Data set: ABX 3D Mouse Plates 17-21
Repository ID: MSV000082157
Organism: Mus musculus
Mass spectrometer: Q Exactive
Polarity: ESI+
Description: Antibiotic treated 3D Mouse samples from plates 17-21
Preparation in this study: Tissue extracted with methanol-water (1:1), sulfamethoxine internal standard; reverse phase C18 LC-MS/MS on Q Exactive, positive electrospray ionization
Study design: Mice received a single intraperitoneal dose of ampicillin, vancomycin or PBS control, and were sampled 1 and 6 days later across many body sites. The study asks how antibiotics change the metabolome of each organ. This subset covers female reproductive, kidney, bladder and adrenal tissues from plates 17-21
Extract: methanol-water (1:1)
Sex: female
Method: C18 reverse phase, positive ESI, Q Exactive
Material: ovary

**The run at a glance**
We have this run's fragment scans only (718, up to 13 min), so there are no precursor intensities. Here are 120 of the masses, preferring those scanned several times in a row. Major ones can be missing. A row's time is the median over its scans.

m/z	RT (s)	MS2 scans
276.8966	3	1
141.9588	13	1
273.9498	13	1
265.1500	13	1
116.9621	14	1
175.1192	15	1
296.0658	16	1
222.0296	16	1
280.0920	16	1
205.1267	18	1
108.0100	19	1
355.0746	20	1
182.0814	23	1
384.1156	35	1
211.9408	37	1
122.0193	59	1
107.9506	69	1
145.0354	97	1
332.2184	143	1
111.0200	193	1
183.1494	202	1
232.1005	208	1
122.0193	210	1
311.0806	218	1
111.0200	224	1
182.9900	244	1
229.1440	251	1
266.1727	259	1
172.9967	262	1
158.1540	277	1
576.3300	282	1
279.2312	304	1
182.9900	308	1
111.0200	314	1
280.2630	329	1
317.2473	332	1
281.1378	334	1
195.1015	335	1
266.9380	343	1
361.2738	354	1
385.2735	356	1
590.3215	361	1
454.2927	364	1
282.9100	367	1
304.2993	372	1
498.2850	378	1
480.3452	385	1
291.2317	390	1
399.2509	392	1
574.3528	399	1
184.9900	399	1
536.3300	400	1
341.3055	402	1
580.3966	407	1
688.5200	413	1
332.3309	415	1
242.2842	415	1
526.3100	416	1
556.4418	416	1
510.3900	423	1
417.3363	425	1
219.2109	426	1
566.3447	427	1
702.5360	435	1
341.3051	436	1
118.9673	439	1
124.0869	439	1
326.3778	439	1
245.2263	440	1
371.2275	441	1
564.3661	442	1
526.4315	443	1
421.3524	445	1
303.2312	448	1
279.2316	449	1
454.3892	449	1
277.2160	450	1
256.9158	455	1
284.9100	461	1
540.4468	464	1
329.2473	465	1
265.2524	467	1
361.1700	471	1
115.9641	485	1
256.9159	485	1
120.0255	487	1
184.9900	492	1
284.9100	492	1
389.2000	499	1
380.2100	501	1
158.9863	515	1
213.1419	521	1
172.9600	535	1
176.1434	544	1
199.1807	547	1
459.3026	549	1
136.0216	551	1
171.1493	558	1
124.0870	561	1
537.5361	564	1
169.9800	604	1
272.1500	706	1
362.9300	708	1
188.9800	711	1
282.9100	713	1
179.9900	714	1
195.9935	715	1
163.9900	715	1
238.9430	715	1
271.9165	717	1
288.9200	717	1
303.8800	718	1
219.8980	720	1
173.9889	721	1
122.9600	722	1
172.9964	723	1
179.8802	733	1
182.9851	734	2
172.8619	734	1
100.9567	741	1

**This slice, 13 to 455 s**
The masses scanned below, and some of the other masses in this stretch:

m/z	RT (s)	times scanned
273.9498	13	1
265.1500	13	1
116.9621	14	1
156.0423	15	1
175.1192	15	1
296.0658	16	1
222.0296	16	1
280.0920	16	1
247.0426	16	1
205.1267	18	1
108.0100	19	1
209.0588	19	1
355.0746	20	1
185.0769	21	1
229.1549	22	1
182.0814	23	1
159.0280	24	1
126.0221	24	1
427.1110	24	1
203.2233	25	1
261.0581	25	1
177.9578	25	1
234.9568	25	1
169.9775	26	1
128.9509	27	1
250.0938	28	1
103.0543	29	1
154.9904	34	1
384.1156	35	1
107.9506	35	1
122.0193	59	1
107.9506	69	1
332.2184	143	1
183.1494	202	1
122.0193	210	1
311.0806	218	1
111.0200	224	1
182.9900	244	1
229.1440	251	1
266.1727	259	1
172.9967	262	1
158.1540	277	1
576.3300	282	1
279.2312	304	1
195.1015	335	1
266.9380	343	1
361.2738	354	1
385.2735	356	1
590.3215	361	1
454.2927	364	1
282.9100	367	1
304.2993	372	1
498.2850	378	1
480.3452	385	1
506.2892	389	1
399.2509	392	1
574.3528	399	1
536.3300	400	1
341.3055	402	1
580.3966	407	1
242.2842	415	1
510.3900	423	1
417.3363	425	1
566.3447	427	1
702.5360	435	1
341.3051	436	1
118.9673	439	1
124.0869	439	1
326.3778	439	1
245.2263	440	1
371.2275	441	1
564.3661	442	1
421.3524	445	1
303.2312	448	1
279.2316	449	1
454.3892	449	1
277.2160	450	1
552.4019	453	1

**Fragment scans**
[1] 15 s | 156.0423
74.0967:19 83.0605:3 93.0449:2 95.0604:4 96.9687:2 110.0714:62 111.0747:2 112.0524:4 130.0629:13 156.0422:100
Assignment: Likely inorganic or metal-containing ion. This scan alone may not settle the call.

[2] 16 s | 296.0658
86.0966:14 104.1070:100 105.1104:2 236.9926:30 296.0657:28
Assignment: [M+K]+ of C8H20NO6P, probably Glycero-3-phosphocholine, C[N+](C)(C)CCOP(=O)([O-])OCC(O)CO. Likely class: Glycerophospholipids.
Annotated peaks: 86.0966 C5H12N+ | 104.1070 C5H14NO+ choline | 236.9926 C5H11KO6P+ (*CCOP(=O)([O-])OCC(O)CO) | 296.0657 precursor
Possible structures for C8H20NO6P [M+K]+ (probability): 87% Glycero-3-phosphocholine, C[N+](C)(C)CCOP(=O)([O-])OCC(O)CO | 13% none of these

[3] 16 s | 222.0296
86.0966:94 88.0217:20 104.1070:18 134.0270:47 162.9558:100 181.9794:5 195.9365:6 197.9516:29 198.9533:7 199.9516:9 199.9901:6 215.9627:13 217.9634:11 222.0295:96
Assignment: Tentatively Phosphocholine, C[N+](C)(C)CCOP(=O)([O-])O (C5H14NO4P, [M+K]+).
Annotated peaks: 86.0966 C5H12N+ (H2KO4P lost) | 104.1070 C5H14NO+ (KO3P lost) | 162.9558 C2H5KO4P+ (C3H9N lost) | 222.0295 precursor
Possible structures for C5H14NO4P [M+K]+ (probability): 62% Phosphocholine, C[N+](C)(C)CCOP(=O)([O-])O | 38% none of these

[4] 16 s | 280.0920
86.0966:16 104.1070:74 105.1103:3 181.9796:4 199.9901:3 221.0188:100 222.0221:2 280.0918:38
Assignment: Elutes with scan 2, and together they fit one molecule, C8H20NO6P, as [M+K]+ there and [M+Na]+ here. Glycero-3-phosphocholine, C[N+](C)(C)CCOP(=O)([O-])OCC(O)CO; C8H20NO6P, [M+Na]+. No standard was run. Likely class: Glycerophospholipids.
Annotated peaks: 86.0966 C5H12N+ (C3H8NaO6P lost) | 104.1070 C5H14NO+ choline | 221.0188 C5H11NaO6P+ (*CCOP(=O)([O-])OCC(O)CO) | 280.0918 precursor
Possible structures for C8H20NO6P [M+Na]+ (probability): 98% Glycero-3-phosphocholine, C[N+](C)(C)CCOP(=O)([O-])OCC(O)CO | 2% none of these

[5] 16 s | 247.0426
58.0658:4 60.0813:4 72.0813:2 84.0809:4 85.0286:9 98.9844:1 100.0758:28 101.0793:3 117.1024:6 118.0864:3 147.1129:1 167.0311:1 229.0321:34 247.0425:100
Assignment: Precursor loses H2O to 229.0321. Candidate ion formulas, none certain: C5H15N2O5S2+ 0.19. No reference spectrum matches.

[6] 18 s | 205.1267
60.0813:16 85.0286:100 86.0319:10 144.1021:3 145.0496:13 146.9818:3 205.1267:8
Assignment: Tentatively Acetylcarnitine, CC(=O)OC(CC(=O)O)C[N+](C)(C)C or a related isomer (C9H18NO4, [M]+). The selected precursor is its M+1 isotope peak.

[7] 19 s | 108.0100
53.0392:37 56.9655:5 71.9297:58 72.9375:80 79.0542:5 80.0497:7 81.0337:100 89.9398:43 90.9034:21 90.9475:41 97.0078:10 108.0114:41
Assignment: No confident formula. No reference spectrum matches.

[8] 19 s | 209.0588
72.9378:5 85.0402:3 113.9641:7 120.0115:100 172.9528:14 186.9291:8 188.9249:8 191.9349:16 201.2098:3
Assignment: [M+H]+ of C6H12N2O4S, probably Lanthionine, NC(CSCC(N)C(=O)O)C(=O)O. Likely class: Carboxylic acids and derivatives.
Annotated peaks: 113.9641 C3NO2S+ | 120.0115 C3H6NO2S+ (C3H7NO2 lost)
Possible structures for C6H12N2O4S [M+H]+ (probability): 73% Lanthionine, NC(CSCC(N)C(=O)O)C(=O)O | 27% none of these

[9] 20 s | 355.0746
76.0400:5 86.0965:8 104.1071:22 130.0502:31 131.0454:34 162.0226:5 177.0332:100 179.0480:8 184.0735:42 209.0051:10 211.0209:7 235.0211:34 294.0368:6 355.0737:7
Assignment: Candidate ion formulas, none certain: C18H15N2O4S+ 0.87. If right, neutral C18H14N2O4S, [M+H]+. Under C18H15N2O4S+: fragments: 211.0209 C13H7OS+, 162.0226 C5H8NO3S+, 131.0454 C4H7N2O3+, 130.0502 C5H8NO3+, 76.0400 C2H6NO2+. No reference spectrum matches.

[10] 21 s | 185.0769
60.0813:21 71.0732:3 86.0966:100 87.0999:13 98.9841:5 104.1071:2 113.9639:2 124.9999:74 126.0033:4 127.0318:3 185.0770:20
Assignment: Phosphocholine, C[N+](C)(C)CCOP(=O)([O-])O; C5H15NO4P, [M]+. No standard was run. The selected precursor is its M+1 isotope peak.

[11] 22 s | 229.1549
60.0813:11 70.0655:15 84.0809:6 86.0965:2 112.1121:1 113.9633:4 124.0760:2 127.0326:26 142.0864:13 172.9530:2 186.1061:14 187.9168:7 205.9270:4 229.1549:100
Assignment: The ion is C11H21N2O3+. This scan alone may not settle the call.

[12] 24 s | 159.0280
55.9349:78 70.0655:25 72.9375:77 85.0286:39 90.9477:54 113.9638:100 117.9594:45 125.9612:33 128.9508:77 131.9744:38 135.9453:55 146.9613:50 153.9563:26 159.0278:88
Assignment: Likely inorganic or metal-containing ion.

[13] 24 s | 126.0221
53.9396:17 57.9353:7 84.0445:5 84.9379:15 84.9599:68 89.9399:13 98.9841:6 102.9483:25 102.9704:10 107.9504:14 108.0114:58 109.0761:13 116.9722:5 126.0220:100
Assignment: The ion is C2H8NO3S+.

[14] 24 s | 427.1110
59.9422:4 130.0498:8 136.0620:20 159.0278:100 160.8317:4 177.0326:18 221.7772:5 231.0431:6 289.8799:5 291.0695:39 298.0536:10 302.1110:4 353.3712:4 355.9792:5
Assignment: No confident formula. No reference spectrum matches.

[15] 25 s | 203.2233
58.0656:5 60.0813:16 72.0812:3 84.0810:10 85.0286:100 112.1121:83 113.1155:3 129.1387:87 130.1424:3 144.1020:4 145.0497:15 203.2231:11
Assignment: Spermine, NCCCNCCCCNCCCN; C10H26N4, [M+H]+. No standard was run. Much of the strong signal is not assigned to this ion.

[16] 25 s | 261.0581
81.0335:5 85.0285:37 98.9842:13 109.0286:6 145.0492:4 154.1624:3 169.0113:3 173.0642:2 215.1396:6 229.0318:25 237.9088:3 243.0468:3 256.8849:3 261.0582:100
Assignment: Likely formula C8H14O8 ([M+Na]+, ion C8H14NaO8+). This scan alone may not settle the call.
Annotated peaks: 81.0335 C5H5O+ | 85.0285 C4H5O2+ (C4H9NaO6 lost) | 109.0286 C6H5O2+ | 145.0492 C6H9O4+ (C2H5NaO4 lost) | 169.0113 C5H6NaO5+ (C3H8O3 lost) | 229.0318 C7H10NaO7+ (CH4O lost) | 243.0468 C8H12NaO7+ (H2O lost) | 261.0582 precursor
Possible structures for C8H14O8 [M+Na]+ (probability): 15% mucic acid dimethyl ester, COC(=O)C(O)C(O)C(O)C(O)C(=O)OC | 85% none of these

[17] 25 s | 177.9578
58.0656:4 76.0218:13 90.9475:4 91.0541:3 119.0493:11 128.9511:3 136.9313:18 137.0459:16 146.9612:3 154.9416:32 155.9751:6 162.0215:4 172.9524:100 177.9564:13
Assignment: Likely inorganic or metal-containing ion.

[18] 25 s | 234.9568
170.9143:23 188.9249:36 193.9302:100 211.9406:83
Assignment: Likely inorganic or metal-containing ion.

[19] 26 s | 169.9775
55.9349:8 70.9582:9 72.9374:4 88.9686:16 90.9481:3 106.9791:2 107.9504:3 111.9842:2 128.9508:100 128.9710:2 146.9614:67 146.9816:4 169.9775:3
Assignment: Likely inorganic or metal-containing ion.

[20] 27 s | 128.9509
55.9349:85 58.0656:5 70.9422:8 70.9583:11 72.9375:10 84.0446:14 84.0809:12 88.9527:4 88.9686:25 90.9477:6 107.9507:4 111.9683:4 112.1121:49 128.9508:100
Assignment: Likely inorganic or metal-containing ion.

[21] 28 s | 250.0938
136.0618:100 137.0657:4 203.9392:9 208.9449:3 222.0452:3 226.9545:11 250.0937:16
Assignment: Tentative composition C10H12N5O3+. This scan alone may not settle the call.
Annotated peaks: 136.0618 C5H6N5+ (C5H6O3 lost) | 250.0937 precursor
Possible structures for C10H11N5O3 [M+H]+ (probability): 10% Nc1ncnc2c1ncn2C1OC(CO)C2OC21 | 4% 2-(6-aminopurin-9-yl)-5-methylideneoxolane-3,4-diol, C=C1OC(n2cnc3c(N)ncnc32)C(O)C1O | 3% 2-(6-aminopurin-9-yl)-5-methyl-2,3-dihydrofuran-3,4-diol, CC1=C(O)C(O)C(n2cnc3c(N)ncnc32)O1 | 83% none of these

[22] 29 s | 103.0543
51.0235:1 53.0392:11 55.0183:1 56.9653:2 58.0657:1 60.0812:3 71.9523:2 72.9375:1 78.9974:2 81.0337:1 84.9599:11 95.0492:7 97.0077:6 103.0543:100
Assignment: The ion is C8H7+. This ion alone may not settle the call.

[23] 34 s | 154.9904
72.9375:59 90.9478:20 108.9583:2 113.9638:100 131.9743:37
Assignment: Likely inorganic or metal-containing ion.

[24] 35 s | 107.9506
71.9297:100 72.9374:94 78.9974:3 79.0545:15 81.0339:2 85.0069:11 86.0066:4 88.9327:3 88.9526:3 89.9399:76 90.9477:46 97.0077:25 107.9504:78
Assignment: Likely inorganic or metal-containing ion.

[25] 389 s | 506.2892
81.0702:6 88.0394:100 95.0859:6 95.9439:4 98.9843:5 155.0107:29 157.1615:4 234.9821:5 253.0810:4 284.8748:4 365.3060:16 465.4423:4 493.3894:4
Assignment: Candidate ion formulas, none certain: C24H45NO8P+ 0.17. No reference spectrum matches.

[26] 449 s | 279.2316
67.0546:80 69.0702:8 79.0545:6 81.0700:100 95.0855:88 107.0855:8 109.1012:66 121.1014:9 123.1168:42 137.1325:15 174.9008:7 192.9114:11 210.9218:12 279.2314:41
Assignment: The ion is C18H31O2+. Likely class: Fatty Acyls.
Annotated peaks: 67.0546 C5H7+ | 69.0702 C5H9+ | 79.0545 C6H7+ | 81.0700 C6H9+ (C12H22O2 lost) | 95.0855 C7H11+ (C11H20O2 lost) | 107.0855 C8H11+ (C10H20O2 lost) | 109.1012 C8H13+ (C10H18O2 lost) | 121.1014 C9H13+ (C9H18O2 lost) | 123.1168 C9H15+ (C9H16O2 lost) | 137.1325 C10H17+ (C8H14O2 lost) | 279.2314 precursor

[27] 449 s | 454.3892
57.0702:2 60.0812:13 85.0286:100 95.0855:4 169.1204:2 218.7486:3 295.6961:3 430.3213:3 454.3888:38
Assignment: The ion is C27H52NO4+. Likely class: Fatty Acyls.
Annotated peaks: 60.0812 C3H10N+ | 85.0286 C4H5O2+ | 454.3888 precursor

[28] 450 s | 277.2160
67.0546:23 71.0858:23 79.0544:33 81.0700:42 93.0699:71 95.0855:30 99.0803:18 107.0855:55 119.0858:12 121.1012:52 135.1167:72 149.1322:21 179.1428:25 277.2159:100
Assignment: The ion is C18H29O2+. Possibly formed in the source.
Annotated peaks: 67.0546 C5H7+ | 71.0858 C5H11+ | 79.0544 C6H7+ (C12H22O2 lost) | 81.0700 C6H9+ (C12H20O2 lost) | 93.0699 C7H9+ (C11H20O2 lost) | 95.0855 C7H11+ (C11H18O2 lost) | 99.0803 C6H11O+ (C12H18O lost) | 107.0855 C8H11+ (C10H18O2 lost) | 119.0858 C9H11+ (C9H18O2 lost) | 121.1012 C9H13+ (C9H16O2 lost) | 135.1167 C10H15+ (C8H14O2 lost) | 149.1322 C11H17+ (C7H12O2 lost) | 179.1428 C12H19O+ (C6H10O lost) | 277.2159 precursor

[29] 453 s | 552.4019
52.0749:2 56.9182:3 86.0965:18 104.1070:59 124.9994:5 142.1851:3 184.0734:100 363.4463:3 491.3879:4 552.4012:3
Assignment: LPC 20:0, C28H58NO7P, [M+H]+; lysophosphatidylcholine by its class-specific fragments. Branching and the place of the chain on the backbone are not determined.
Annotated peaks: 86.0965 C5H12N+ | 104.1070 C5H14NO+ | 124.9994 C2H6O4P+ | 184.0734 C5H15NO4P+ | 552.4012 precursor

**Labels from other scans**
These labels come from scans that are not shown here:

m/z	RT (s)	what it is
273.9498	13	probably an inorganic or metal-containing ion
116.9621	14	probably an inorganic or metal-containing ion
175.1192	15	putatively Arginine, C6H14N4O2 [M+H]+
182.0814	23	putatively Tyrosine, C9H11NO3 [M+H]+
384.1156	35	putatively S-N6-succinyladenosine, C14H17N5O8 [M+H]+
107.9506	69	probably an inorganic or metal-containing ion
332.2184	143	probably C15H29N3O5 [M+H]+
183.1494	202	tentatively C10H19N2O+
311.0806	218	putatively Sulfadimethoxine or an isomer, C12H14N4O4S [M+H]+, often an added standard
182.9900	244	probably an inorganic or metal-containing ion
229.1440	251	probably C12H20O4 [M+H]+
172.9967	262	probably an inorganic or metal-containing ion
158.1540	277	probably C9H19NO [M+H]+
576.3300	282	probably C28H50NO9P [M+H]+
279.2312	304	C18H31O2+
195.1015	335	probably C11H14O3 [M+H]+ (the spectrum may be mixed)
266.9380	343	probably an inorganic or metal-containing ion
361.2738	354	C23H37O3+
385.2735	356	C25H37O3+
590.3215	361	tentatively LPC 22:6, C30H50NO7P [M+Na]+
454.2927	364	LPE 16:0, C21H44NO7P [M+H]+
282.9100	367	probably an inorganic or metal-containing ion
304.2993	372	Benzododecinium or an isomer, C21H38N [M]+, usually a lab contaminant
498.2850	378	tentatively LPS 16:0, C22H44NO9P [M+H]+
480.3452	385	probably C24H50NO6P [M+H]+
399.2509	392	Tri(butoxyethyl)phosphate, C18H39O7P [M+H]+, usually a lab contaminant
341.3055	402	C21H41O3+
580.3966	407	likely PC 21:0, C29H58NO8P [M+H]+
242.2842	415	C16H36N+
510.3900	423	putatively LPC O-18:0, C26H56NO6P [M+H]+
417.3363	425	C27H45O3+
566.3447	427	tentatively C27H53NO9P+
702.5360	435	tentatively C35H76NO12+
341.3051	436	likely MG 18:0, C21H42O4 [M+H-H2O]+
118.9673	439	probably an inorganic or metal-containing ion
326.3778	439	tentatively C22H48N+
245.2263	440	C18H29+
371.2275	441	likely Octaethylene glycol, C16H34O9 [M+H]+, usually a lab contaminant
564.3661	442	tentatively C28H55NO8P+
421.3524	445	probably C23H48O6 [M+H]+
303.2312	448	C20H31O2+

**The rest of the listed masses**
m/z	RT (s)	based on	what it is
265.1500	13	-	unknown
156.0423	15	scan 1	probably an inorganic or metal-containing ion
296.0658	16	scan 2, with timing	probably [M+K]+ of the molecule that gives 280.0920 (Glycero-3-phosphocholine)
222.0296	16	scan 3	tentatively Phosphocholine, C5H14NO4P [M+K]+
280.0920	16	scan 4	Glycero-3-phosphocholine, C8H20NO6P [M+Na]+
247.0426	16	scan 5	unknown
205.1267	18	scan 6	perhaps an isotope peak of C9H18NO4+
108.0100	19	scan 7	unknown
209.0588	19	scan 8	likely Lanthionine, C6H12N2O4S [M+H]+
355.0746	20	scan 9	unknown
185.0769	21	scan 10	perhaps an isotope peak of C5H15NO4P+
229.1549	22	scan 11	probably C11H21N2O3+
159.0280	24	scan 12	probably an inorganic or metal-containing ion
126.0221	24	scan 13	probably C2H8NO3S+
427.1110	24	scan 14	unknown
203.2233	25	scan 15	likely Spermine, C10H26N4 [M+H]+ (the spectrum may be mixed)
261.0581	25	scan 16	probably C8H14O8 [M+Na]+
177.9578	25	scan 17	probably an inorganic or metal-containing ion
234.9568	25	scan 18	probably an inorganic or metal-containing ion
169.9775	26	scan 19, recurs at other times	probably an inorganic or metal-containing ion (perhaps background, or a peak's tail)
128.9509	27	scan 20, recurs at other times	probably an inorganic or metal-containing ion (perhaps background, or a peak's tail)
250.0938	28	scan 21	tentatively C10H12N5O3+
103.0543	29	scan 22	probably C8H7+
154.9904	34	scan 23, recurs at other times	probably an inorganic or metal-containing ion (perhaps background, or a peak's tail)
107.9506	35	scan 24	probably an inorganic or metal-containing ion
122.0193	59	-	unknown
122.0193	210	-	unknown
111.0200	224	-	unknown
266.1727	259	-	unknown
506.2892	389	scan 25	unknown
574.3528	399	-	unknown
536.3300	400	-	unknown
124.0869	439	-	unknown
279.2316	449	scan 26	C18H31O2+
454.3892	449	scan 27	C27H52NO4+
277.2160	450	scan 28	C18H29O2+
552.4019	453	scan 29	LPC 20:0, C28H58NO7P [M+H]+

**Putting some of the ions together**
- At 16 s, 2 masses probably come from one molecule, Glycero-3-phosphocholine (C8H20NO6P): 280.0920 [M+Na]+ and 296.0658 [M+K]+.